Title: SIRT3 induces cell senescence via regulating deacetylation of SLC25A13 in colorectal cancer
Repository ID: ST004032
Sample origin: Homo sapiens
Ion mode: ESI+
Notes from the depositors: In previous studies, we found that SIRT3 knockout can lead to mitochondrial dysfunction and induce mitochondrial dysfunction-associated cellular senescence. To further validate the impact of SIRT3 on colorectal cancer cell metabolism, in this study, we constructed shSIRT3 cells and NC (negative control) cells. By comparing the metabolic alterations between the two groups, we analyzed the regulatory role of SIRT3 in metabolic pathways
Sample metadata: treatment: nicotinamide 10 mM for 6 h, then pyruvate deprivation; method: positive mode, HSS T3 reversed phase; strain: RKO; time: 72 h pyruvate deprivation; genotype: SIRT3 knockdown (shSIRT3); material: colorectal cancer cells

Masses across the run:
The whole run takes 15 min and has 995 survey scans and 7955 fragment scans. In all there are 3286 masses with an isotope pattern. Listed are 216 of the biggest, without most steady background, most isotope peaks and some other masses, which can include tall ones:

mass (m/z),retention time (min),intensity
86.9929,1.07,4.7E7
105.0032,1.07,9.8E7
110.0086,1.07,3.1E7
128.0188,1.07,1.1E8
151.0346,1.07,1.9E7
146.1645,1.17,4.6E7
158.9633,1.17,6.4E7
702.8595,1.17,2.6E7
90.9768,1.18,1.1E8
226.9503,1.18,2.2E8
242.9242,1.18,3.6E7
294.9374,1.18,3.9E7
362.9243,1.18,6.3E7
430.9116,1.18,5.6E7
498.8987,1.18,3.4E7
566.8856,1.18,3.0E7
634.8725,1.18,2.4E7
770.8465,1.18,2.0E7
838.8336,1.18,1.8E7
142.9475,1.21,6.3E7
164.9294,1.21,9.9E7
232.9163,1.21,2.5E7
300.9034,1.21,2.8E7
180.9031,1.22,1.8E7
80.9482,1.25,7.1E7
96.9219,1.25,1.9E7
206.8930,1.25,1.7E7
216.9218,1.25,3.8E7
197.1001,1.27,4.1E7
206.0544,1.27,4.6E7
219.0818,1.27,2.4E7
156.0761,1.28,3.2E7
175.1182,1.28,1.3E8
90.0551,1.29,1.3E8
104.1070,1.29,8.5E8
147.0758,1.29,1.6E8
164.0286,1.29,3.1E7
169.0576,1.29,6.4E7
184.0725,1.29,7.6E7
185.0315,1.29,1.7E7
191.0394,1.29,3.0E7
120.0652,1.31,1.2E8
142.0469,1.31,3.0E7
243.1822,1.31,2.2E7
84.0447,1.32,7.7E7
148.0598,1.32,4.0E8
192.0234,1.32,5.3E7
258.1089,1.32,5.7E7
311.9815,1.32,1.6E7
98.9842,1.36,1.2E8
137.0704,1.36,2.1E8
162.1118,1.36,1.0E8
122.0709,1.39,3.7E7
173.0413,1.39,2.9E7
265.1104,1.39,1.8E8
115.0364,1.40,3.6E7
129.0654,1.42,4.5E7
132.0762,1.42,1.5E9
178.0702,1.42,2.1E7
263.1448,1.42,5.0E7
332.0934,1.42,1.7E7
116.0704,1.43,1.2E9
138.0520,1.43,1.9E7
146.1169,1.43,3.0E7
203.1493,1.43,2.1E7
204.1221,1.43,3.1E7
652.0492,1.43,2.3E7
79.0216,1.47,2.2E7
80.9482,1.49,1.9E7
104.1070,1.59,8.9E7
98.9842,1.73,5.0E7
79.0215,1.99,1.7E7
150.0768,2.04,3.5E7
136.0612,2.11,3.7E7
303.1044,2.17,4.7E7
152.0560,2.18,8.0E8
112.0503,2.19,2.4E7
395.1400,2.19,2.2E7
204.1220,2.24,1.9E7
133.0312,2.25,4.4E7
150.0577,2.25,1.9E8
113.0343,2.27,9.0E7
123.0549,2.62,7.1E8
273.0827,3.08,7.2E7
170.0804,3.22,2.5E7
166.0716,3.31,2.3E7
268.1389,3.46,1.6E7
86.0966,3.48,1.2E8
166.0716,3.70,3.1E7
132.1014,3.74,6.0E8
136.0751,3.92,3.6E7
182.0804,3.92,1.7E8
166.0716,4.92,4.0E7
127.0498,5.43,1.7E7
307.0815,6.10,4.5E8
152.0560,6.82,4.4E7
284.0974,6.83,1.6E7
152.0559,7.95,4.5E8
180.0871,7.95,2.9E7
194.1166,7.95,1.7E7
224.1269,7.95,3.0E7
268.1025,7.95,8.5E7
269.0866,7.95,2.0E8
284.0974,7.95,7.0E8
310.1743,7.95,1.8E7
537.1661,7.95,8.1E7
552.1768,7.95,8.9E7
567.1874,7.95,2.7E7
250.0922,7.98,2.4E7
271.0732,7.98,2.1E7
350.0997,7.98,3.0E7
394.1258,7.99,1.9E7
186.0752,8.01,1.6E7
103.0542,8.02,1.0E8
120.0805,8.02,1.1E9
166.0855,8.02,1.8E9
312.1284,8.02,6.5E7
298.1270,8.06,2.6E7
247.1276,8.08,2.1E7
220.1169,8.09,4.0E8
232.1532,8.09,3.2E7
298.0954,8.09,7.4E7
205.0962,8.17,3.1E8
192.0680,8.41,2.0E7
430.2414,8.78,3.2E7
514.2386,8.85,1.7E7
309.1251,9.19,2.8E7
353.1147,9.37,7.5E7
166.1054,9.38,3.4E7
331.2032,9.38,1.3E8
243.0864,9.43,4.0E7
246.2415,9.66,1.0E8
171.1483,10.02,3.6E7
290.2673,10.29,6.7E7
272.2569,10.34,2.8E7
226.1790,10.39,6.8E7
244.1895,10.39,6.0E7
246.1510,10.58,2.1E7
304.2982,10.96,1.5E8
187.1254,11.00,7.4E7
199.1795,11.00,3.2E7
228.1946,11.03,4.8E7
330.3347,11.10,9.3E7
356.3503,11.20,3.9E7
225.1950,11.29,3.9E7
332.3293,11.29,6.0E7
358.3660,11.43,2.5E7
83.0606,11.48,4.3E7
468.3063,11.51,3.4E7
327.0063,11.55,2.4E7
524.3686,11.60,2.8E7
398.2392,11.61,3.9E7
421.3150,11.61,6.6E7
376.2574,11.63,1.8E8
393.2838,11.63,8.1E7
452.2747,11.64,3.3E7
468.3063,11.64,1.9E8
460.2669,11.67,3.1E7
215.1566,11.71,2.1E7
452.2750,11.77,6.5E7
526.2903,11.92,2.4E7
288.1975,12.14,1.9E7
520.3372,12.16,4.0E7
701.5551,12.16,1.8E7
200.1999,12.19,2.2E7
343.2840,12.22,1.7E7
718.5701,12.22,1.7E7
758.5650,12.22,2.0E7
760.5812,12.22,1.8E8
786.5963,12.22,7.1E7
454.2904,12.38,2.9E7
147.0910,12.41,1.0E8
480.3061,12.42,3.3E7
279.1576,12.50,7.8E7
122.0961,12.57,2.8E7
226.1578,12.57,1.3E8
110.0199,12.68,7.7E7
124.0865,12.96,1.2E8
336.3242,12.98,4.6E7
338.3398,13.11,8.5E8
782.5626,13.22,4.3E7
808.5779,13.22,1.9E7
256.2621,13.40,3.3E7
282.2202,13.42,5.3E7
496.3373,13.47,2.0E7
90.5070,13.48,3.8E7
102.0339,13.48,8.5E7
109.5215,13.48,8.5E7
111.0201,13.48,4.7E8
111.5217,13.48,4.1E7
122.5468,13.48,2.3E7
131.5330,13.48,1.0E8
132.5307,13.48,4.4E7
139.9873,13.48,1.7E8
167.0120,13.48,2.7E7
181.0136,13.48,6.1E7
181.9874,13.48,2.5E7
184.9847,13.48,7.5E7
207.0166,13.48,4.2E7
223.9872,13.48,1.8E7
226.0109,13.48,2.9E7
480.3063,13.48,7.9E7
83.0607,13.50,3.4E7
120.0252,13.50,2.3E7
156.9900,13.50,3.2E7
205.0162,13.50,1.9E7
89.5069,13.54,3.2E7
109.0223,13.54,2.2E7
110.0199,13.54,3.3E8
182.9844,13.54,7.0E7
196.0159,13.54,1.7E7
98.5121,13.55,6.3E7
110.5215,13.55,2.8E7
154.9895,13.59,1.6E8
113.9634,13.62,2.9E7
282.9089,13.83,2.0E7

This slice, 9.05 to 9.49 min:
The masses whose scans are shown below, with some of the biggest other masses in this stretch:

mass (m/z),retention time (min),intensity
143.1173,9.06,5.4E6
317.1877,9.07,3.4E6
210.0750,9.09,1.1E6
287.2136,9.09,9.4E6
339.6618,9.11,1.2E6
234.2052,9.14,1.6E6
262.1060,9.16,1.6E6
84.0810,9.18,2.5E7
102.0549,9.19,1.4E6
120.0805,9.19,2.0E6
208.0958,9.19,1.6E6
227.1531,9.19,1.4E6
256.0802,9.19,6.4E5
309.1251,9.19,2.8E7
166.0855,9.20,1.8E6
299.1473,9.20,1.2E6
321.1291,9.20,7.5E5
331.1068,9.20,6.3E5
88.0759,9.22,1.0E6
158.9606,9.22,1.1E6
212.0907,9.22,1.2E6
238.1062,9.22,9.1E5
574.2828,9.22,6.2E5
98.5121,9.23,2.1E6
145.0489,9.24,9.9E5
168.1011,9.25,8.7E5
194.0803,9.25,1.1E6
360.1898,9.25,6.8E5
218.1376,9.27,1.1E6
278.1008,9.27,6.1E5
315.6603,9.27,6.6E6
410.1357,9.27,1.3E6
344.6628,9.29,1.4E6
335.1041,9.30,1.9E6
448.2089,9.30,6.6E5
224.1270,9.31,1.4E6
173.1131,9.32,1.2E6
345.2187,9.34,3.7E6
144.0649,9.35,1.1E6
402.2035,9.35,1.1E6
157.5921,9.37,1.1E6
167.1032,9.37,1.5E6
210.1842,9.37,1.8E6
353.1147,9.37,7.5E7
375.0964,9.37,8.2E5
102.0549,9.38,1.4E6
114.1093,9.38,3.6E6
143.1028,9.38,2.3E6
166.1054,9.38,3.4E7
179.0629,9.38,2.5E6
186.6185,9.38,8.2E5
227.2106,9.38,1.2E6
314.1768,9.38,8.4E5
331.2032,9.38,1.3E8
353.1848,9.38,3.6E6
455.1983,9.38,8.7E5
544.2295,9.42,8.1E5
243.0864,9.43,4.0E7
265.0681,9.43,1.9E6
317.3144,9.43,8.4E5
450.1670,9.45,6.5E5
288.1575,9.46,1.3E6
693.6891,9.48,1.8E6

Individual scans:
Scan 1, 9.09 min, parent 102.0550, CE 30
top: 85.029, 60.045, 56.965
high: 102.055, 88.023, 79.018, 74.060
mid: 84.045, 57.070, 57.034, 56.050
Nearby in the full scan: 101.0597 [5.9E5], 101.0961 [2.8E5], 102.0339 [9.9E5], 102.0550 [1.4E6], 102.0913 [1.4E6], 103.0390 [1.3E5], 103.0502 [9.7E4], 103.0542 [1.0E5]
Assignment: The ion is C4H8NO2+. Confidence 0.99.
Peak assignments: 102.055 = precursor | 85.029 = C4H5O2+ | 84.045 = C4H6NO+ | 74.060 = C3H8NO+ | 60.045 = C2H6NO+ | 57.034 = C3H5O+ | 56.050 = C3H6N+

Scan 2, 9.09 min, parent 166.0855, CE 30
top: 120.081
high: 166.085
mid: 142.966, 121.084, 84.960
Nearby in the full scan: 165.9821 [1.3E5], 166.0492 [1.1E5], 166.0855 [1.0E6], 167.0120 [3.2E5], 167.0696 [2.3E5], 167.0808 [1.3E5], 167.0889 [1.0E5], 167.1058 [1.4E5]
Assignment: The ion is C9H12NO2+. Confidence 1.00.
Peak assignments: 166.085 = precursor | 120.081 = C8H10N+

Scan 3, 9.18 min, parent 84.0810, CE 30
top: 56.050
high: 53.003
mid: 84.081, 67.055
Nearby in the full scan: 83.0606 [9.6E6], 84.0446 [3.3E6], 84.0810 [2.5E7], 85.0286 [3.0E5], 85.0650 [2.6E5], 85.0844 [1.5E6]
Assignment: The ion is C5H10N+. Confidence 0.91.
Chance of each structure for C5H9N [M+H]+: Pentanenitrile, CCCCC#N: 31% | 2-methyl-3-methylideneazetidine, C=C1CNC1C: 4% | none of these: 65%
Peak assignments: 84.081 = precursor | 67.055 = C5H7+ | 56.050 = C3H6N+

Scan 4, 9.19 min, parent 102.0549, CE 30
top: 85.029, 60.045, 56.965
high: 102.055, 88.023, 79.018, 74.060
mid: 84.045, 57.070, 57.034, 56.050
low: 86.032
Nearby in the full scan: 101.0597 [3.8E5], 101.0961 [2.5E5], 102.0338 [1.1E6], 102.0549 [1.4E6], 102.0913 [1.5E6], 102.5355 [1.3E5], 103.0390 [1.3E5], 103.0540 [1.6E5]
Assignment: The ion is C4H8NO2+. Confidence 0.99.
Peak assignments: 102.055 = precursor | 85.029 = C4H5O2+ | 84.045 = C4H6NO+ | 74.060 = C3H8NO+ | 60.045 = C2H6NO+ | 57.034 = C3H5O+ | 56.050 = C3H6N+

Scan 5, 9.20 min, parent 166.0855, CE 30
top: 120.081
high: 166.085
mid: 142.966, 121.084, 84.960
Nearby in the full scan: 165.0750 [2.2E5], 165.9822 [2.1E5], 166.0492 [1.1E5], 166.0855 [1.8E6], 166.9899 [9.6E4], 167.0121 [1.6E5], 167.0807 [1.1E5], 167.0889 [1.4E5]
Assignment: The ion is C9H12NO2+. May be an in-source fragment. Confidence 1.00.
Peak assignments: 166.085 = precursor | 120.081 = C8H10N+

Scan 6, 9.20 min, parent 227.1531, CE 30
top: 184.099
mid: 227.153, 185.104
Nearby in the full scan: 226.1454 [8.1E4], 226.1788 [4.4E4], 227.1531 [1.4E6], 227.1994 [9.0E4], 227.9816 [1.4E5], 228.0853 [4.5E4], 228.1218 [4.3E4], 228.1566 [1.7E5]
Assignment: Likely N-Isopropyl-N-phenyl-p-phenylenediamine, CC(C)Nc1ccc(Nc2ccccc2)cc1 (C15H18N2, [M+H]+). Confidence 0.83.
Chance of each structure for C15H18N2 [M+H]+: N-Isopropyl-N-phenyl-p-phenylenediamine, CC(C)Nc1ccc(Nc2ccccc2)cc1: 83% | none of these: 17%
Peak assignments: 227.153 = precursor | 184.099 = C12H12N2+•

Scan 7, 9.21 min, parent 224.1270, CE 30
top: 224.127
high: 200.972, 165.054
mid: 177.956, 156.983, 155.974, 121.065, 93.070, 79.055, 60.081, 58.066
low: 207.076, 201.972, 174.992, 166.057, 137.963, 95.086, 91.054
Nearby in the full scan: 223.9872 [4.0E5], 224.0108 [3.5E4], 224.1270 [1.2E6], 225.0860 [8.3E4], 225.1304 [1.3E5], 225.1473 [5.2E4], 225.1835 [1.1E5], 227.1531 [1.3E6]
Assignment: The ion is C12H18NO3+. Confidence 1.00.
Peak assignments: 224.127 = precursor | 165.054 = C9H9O3+ | 121.065 = C8H9O+ | 95.086 = C7H11+ | 93.070 = C7H9+ | 91.054 = C7H7+ | 79.055 = C6H7+ | 60.081 = C3H10N+ | 58.066 = C3H8N+

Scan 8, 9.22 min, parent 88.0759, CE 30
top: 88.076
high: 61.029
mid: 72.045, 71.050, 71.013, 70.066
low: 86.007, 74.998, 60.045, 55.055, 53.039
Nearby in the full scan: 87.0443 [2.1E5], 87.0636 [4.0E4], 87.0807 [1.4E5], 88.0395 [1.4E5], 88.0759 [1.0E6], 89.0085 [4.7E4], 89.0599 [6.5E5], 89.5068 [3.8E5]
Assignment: Ion C4H10NO+, likely [M+H]+ of C4H9NO; structure open.

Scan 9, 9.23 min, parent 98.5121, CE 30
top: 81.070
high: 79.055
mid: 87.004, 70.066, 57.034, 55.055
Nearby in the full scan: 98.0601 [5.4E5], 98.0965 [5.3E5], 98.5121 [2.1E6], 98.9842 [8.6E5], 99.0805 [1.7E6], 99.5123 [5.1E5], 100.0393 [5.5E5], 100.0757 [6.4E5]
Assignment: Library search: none. Formula: undetermined. The spectrum may be mixed.

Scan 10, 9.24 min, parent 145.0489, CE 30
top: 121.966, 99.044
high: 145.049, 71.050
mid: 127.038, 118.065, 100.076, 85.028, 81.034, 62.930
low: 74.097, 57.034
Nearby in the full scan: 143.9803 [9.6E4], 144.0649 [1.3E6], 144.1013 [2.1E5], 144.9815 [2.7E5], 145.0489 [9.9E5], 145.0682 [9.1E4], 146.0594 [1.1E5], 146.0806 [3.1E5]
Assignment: The ion is C6H9O4+. Confidence 1.00.
Peak assignments: 145.049 = precursor | 127.038 = C6H7O3+ | 99.044 = C5H7O2+ | 85.028 = C4H5O2+ | 81.034 = C5H5O+ | 71.050 = C4H7O+ | 57.034 = C3H5O+

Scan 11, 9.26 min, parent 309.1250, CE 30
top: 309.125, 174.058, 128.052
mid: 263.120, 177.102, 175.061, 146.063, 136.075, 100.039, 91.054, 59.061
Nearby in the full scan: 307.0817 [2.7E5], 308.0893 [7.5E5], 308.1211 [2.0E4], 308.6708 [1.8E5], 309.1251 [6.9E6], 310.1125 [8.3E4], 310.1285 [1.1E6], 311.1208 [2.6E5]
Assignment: The ion is C15H21N2O3S+. Confidence 1.00. Class: Carboxylic acids and derivatives.
Peak assignments: 309.125 = precursor | 263.120 = C14H19N2OS+ | 177.102 = C10H13N2O+ | 174.058 = C7H12NO2S+ | 146.063 = C6H12NOS+ | 136.075 = C8H10NO+ | 128.052 = C6H10NS+ | 100.039 = C4H6NO2+ | 91.054 = C7H7+ | 59.061 = C2H7N2+

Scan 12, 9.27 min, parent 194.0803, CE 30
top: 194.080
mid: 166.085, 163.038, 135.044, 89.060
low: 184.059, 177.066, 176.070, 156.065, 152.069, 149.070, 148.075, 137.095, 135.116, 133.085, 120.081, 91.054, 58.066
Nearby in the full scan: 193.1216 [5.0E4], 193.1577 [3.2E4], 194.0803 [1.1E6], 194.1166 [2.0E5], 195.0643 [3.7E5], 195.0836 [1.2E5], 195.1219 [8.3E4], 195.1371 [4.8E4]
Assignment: The ion is C10H12NO3+. Confidence 0.99.
Chance of each structure for C10H11NO3 [M+H]+: N-[(E)-2-(2,5-dihydroxyphenyl)ethenyl]-N-methylformamide, CN(C=O)C=Cc1cc(O)ccc1O: 37% | 3-hydroxy-1,7-dimethyl-2,3-dihydroindole-5,6-dione, CC1=C2C(=CC(=O)C1=O)C(O)CN2C: 6% | none of these: 57%
Peak assignments: 194.080 = precursor | 176.070 = C10H10NO2+ | 166.085 = C9H12NO2+ | 163.038 = C9H7O3+ | 156.065 = C7H10NO3+ | 152.069 = C8H10NO2+ | 148.075 = C9H10NO+ | 135.044 = C8H7O2+ | 120.081 = C8H10N+ | 91.054 = C7H7+ | 89.060 = C4H9O2+ | 58.066 = C3H8N+

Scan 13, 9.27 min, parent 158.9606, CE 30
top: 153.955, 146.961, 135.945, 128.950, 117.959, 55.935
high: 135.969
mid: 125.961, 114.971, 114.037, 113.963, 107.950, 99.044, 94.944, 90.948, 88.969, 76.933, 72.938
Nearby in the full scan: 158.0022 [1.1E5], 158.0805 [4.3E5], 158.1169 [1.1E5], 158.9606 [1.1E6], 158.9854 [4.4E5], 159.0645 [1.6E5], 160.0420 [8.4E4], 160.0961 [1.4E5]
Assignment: Likely inorganic or metal-containing ion. Confidence 0.80.

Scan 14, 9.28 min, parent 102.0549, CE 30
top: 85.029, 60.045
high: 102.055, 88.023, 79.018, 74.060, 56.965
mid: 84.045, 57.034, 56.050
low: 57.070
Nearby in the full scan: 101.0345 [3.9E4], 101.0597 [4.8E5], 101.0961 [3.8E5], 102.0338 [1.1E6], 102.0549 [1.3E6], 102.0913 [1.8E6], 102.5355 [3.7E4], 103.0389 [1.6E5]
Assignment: The ion is C4H8NO2+. Confidence 0.99.
Peak assignments: 102.055 = precursor | 85.029 = C4H5O2+ | 84.045 = C4H6NO+ | 74.060 = C3H8NO+ | 60.045 = C2H6NO+ | 57.034 = C3H5O+ | 56.050 = C3H6N+

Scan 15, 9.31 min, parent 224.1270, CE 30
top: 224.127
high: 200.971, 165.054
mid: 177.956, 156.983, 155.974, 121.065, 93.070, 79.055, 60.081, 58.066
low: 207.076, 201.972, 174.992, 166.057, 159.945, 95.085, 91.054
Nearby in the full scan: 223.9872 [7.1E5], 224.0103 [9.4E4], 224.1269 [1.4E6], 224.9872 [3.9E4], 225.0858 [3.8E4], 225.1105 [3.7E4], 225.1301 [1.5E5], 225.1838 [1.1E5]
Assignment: The ion is C12H18NO3+. Confidence 1.00.
Peak assignments: 224.127 = precursor | 165.054 = C9H9O3+ | 121.065 = C8H9O+ | 95.085 = C7H11+ | 93.070 = C7H9+ | 91.054 = C7H7+ | 79.055 = C6H7+ | 60.081 = C3H10N+ | 58.066 = C3H8N+

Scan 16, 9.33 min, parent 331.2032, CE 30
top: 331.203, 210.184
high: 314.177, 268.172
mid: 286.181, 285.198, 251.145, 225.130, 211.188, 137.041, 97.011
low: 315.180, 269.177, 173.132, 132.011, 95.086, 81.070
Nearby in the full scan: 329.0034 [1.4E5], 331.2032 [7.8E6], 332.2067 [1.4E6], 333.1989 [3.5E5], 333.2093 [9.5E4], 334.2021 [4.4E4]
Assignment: The ion is C16H31N2O3S+. Confidence 0.96. Class: Carboxylic acids and derivatives.
Peak assignments: 331.203 = precursor | 251.145 = C15H23OS+ | 225.130 = C13H21OS+ | 210.184 = C13H24NO+ | 173.132 = C13H17+ | 137.041 = C8H9S+ | 132.011 = C4H6NO2S+ | 97.011 = C5H5S+ | 95.086 = C7H11+ | 81.070 = C6H9+

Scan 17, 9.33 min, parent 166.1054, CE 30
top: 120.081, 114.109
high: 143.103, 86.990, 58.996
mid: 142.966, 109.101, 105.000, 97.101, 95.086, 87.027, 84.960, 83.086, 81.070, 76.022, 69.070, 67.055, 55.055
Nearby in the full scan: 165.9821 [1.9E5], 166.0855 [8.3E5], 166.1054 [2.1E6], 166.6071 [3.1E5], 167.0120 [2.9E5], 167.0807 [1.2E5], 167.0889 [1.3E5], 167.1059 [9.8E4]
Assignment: Likely multiply charged ion. Another ion of the same compound would help confirm this. Confidence 0.90.

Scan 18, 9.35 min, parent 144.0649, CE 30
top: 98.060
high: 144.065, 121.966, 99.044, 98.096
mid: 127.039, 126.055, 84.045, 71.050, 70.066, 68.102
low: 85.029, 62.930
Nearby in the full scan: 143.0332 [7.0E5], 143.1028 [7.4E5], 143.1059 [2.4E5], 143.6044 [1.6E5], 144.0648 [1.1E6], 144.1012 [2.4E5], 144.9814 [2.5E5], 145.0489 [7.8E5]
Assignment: The ion is C6H10NO3+. Confidence 1.00.
Peak assignments: 144.065 = precursor | 127.039 = C6H7O3+ | 126.055 = C6H8NO2+ | 99.044 = C5H7O2+ | 98.060 = C5H8NO+ | 85.029 = C4H5O2+ | 84.045 = C4H6NO+ | 71.050 = C4H7O+ | 70.066 = C4H8N+

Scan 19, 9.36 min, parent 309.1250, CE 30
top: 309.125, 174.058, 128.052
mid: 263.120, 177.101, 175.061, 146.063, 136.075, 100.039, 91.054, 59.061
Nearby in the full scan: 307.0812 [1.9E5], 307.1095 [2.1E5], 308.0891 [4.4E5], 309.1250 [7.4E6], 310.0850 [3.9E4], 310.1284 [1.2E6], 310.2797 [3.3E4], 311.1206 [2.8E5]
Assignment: The ion is C15H21N2O3S+. Confidence 1.00. Class: Carboxylic acids and derivatives.
Peak assignments: 309.125 = precursor | 263.120 = C14H19N2OS+ | 177.101 = C10H13N2O+ | 174.058 = C7H12NO2S+ | 146.063 = C6H12NOS+ | 136.075 = C8H10NO+ | 128.052 = C6H10NS+ | 100.039 = C4H6NO2+ | 91.054 = C7H7+ | 59.061 = C2H7N2+

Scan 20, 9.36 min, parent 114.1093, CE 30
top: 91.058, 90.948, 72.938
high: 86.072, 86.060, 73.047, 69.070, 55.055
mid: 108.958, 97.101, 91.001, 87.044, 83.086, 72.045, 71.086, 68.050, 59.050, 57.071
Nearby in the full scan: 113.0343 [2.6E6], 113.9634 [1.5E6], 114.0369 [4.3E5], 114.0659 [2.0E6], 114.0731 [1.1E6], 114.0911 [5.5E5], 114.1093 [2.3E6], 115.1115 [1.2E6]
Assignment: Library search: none. Formula: undetermined. The spectrum may be mixed.

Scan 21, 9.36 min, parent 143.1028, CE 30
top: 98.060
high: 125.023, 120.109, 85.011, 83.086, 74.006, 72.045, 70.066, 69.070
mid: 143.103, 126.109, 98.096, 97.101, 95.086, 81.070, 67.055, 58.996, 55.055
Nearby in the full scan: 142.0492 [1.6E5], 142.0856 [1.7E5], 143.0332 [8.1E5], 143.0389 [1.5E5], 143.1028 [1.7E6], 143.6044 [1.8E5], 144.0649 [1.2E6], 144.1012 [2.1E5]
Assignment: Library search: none. Formula: undetermined.

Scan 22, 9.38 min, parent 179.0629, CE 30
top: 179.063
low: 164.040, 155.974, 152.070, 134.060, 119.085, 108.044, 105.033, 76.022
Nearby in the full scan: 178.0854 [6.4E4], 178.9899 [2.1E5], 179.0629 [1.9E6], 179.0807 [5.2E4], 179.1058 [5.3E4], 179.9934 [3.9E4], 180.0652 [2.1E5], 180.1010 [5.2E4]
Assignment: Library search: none. Formula: undetermined. Fragments with one fitting formula: 119.085 C9H11+.

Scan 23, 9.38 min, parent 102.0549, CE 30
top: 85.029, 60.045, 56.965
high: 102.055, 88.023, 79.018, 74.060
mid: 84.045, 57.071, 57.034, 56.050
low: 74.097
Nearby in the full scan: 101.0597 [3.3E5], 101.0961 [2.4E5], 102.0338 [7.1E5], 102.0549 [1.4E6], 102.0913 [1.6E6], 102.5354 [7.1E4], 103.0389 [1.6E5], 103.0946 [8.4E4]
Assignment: The ion is C4H8NO2+. Confidence 0.99.
Peak assignments: 102.055 = precursor | 85.029 = C4H5O2+ | 84.045 = C4H6NO+ | 74.060 = C3H8NO+ | 60.045 = C2H6NO+ | 57.034 = C3H5O+ | 56.050 = C3H6N+

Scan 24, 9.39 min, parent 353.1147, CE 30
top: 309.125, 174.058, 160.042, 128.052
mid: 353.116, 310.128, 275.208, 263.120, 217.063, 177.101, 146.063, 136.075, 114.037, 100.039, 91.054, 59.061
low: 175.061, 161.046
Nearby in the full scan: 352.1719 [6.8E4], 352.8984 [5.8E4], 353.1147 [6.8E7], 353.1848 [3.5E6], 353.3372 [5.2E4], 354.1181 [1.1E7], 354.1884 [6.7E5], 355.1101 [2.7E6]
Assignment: [M+H]+ of C16H20N2O5S; best candidate, uncertain: Benzylpenicilloic acid, CC1(C)SC(C(NC(=O)Cc2ccccc2)C(=O)O)NC1C(=O)O. Confidence 0.69. Class: Carboxylic acids and derivatives.
Chance of each structure for C16H20N2O5S [M+H]+: Benzylpenicilloic acid, CC1(C)SC(C(NC(=O)Cc2ccccc2)C(=O)O)NC1C(=O)O: 69% | CC1(C)C(C(=O)O)N2C(=O)C(NC(=O)Cc3ccccc3)C2[SH]1O: 7% | none of these: 24%
Peak assignments: 353.116 = precursor | 263.120 = C14H19N2OS+ | 217.063 = C8H13N2O3S+ | 177.101 = C10H13N2O+ | 174.058 = C7H12NO2S+ | 160.042 = C6H10NO2S+ | 146.063 = C6H12NOS+ | 136.075 = C8H10NO+ | 128.052 = C6H10NS+ | 114.037 = C5H8NS+ | 100.039 = C4H6NO2+ | 91.054 = C7H7+ | 59.061 = C2H7N2+

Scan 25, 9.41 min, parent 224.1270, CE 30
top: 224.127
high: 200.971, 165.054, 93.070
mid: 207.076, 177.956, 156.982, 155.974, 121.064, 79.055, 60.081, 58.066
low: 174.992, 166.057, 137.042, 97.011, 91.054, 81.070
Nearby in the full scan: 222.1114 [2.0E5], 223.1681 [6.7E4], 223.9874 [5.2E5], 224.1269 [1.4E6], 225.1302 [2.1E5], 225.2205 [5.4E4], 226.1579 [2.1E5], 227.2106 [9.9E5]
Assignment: The ion is C12H18NO3+. Confidence 1.00.
Peak assignments: 224.127 = precursor | 165.054 = C9H9O3+ | 121.064 = C8H9O+ | 93.070 = C7H9+ | 91.054 = C7H7+ | 81.070 = C6H9+ | 79.055 = C6H7+ | 60.081 = C3H10N+ | 58.066 = C3H8N+

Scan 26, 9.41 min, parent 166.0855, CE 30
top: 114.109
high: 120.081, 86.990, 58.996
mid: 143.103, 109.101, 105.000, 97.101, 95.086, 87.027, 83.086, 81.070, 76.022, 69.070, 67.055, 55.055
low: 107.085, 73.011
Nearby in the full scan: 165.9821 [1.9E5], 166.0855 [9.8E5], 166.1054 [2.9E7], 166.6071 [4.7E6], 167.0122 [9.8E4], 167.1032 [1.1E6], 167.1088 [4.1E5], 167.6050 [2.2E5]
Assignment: Ion formula probably C9H12NO2+. Some main peaks are unassigned, so the spectrum may be mixed. The spectrum may be mixed.

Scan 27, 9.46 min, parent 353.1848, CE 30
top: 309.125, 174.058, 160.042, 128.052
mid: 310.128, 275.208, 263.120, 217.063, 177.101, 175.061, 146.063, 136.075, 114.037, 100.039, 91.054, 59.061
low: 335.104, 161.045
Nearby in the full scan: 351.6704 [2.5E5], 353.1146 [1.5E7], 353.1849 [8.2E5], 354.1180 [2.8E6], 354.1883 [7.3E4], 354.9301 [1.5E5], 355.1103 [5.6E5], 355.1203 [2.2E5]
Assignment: Appears at about the same time as scan 16, and the two masses fit one molecule, C16H30N2O3S, as [M+H]+ there and [M+Na]+ here. So this ion is probably C16H30N2NaO3S+.
Peak assignments: 309.125 = C13H22N2NaO3S+ | 275.208 = C15H28N2NaO+ | 217.063 = C8H13N2O3S+ | 177.101 = C10H13N2O+ | 174.058 = C7H12NO2S+ | 160.042 = C6H10NO2S+ | 146.063 = C6H12NOS+ | 136.075 = C8H10NO+ | 128.052 = C6H10NS+ | 114.037 = C5H8NS+ | 100.039 = C4H6NO2+ | 91.054 = C7H7+ | 59.061 = C2H7N2+

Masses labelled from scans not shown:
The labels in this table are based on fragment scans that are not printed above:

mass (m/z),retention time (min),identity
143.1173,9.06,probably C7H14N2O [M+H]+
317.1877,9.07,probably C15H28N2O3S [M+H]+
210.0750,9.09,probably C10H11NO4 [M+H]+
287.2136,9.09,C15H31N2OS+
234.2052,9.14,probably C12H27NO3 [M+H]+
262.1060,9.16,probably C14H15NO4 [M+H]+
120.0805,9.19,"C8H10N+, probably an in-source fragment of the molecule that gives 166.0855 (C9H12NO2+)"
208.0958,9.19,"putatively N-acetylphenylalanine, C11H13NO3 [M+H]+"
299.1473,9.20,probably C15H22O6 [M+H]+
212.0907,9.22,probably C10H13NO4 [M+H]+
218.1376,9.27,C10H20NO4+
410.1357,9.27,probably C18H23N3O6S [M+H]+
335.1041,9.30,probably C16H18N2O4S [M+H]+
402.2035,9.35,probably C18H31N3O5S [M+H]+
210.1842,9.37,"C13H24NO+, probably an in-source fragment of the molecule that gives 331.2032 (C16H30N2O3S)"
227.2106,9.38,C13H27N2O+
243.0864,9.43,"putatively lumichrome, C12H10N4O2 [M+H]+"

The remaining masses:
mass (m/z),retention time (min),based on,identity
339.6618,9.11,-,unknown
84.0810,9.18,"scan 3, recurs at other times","C5H10N+ (perhaps background, or a peak's tail)"
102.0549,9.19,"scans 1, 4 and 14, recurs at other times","C4H8NO2+ (perhaps background, or a peak's tail)"
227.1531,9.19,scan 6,"likely N-Isopropyl-N-phenyl-p-phenylenediamine, C15H18N2 [M+H]+, usually a lab contaminant"
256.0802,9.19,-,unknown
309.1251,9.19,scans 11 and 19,C15H21N2O3S+
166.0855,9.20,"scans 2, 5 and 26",C9H12NO2+
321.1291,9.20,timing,probably [M+Na]+ of the molecule that gives 299.1473 (C15H22O6)
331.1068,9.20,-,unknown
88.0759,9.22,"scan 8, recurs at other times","probably C4H9NO [M+H]+ (perhaps background, or a peak's tail)"
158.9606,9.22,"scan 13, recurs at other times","probably an inorganic or metal-containing ion (perhaps background, or a peak's tail)"
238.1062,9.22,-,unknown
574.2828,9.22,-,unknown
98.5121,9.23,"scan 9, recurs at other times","unknown (perhaps background, or a peak's tail)"
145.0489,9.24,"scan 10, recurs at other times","C6H9O4+ (perhaps background, or a peak's tail)"
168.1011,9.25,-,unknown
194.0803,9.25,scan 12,C10H12NO3+
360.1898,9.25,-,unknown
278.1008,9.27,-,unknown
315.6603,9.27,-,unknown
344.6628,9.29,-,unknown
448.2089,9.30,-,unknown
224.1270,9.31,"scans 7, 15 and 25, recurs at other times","C12H18NO3+ (perhaps background, or a peak's tail)"
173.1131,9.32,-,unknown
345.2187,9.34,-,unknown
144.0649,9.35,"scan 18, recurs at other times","C6H10NO3+ (perhaps background, or a peak's tail)"
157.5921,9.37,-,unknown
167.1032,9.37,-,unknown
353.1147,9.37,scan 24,"tentatively Benzylpenicilloic acid, C16H20N2O5S [M+H]+"
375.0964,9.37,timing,probably [M+Na]+ of the molecule that gives 353.1147 (tentatively Benzylpenicilloic acid)
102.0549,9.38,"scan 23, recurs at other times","C4H8NO2+ (perhaps background, or a peak's tail)"
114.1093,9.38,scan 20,unknown
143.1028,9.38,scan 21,unknown
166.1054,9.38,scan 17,probably a multiply charged ion
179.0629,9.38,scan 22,unknown
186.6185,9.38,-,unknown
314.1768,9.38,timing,probably [M+H-NH3]+ of the molecule that gives 331.2032 (C16H30N2O3S)
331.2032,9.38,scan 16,"C16H31N2O3S+, which with 353.1848, 314.1768 and 210.1842 fits [M+H]+ of C16H30N2O3S"
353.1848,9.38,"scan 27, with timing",probably [M+Na]+ of the molecule that gives 331.2032 (C16H30N2O3S)
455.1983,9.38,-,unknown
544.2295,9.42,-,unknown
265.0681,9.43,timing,probably [M+Na]+ of the molecule that gives 243.0864 (putatively lumichrome)
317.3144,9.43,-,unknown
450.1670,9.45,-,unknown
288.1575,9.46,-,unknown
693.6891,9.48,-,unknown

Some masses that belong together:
- At 9.20 min, 2 masses probably come from one molecule, C15H22O6: 299.1473 [M+H]+ and 321.1291 [M+Na]+.
- At 9.37 min, 2 masses probably come from one molecule, tentatively Benzylpenicilloic acid (C16H20N2O5S): 353.1147 [M+H]+ and 375.0964 [M+Na]+.
- At 9.38 min, 4 masses probably come from one molecule, C16H30N2O3S: 331.2032 [M+H]+, 353.1848 [M+Na]+, 314.1768 [M+H-NH3]+ and 210.1842 fragment.
- At 9.43 min, 2 masses probably come from one molecule, putatively lumichrome (C12H10N4O2): 243.0864 [M+H]+ and 265.0681 [M+Na]+.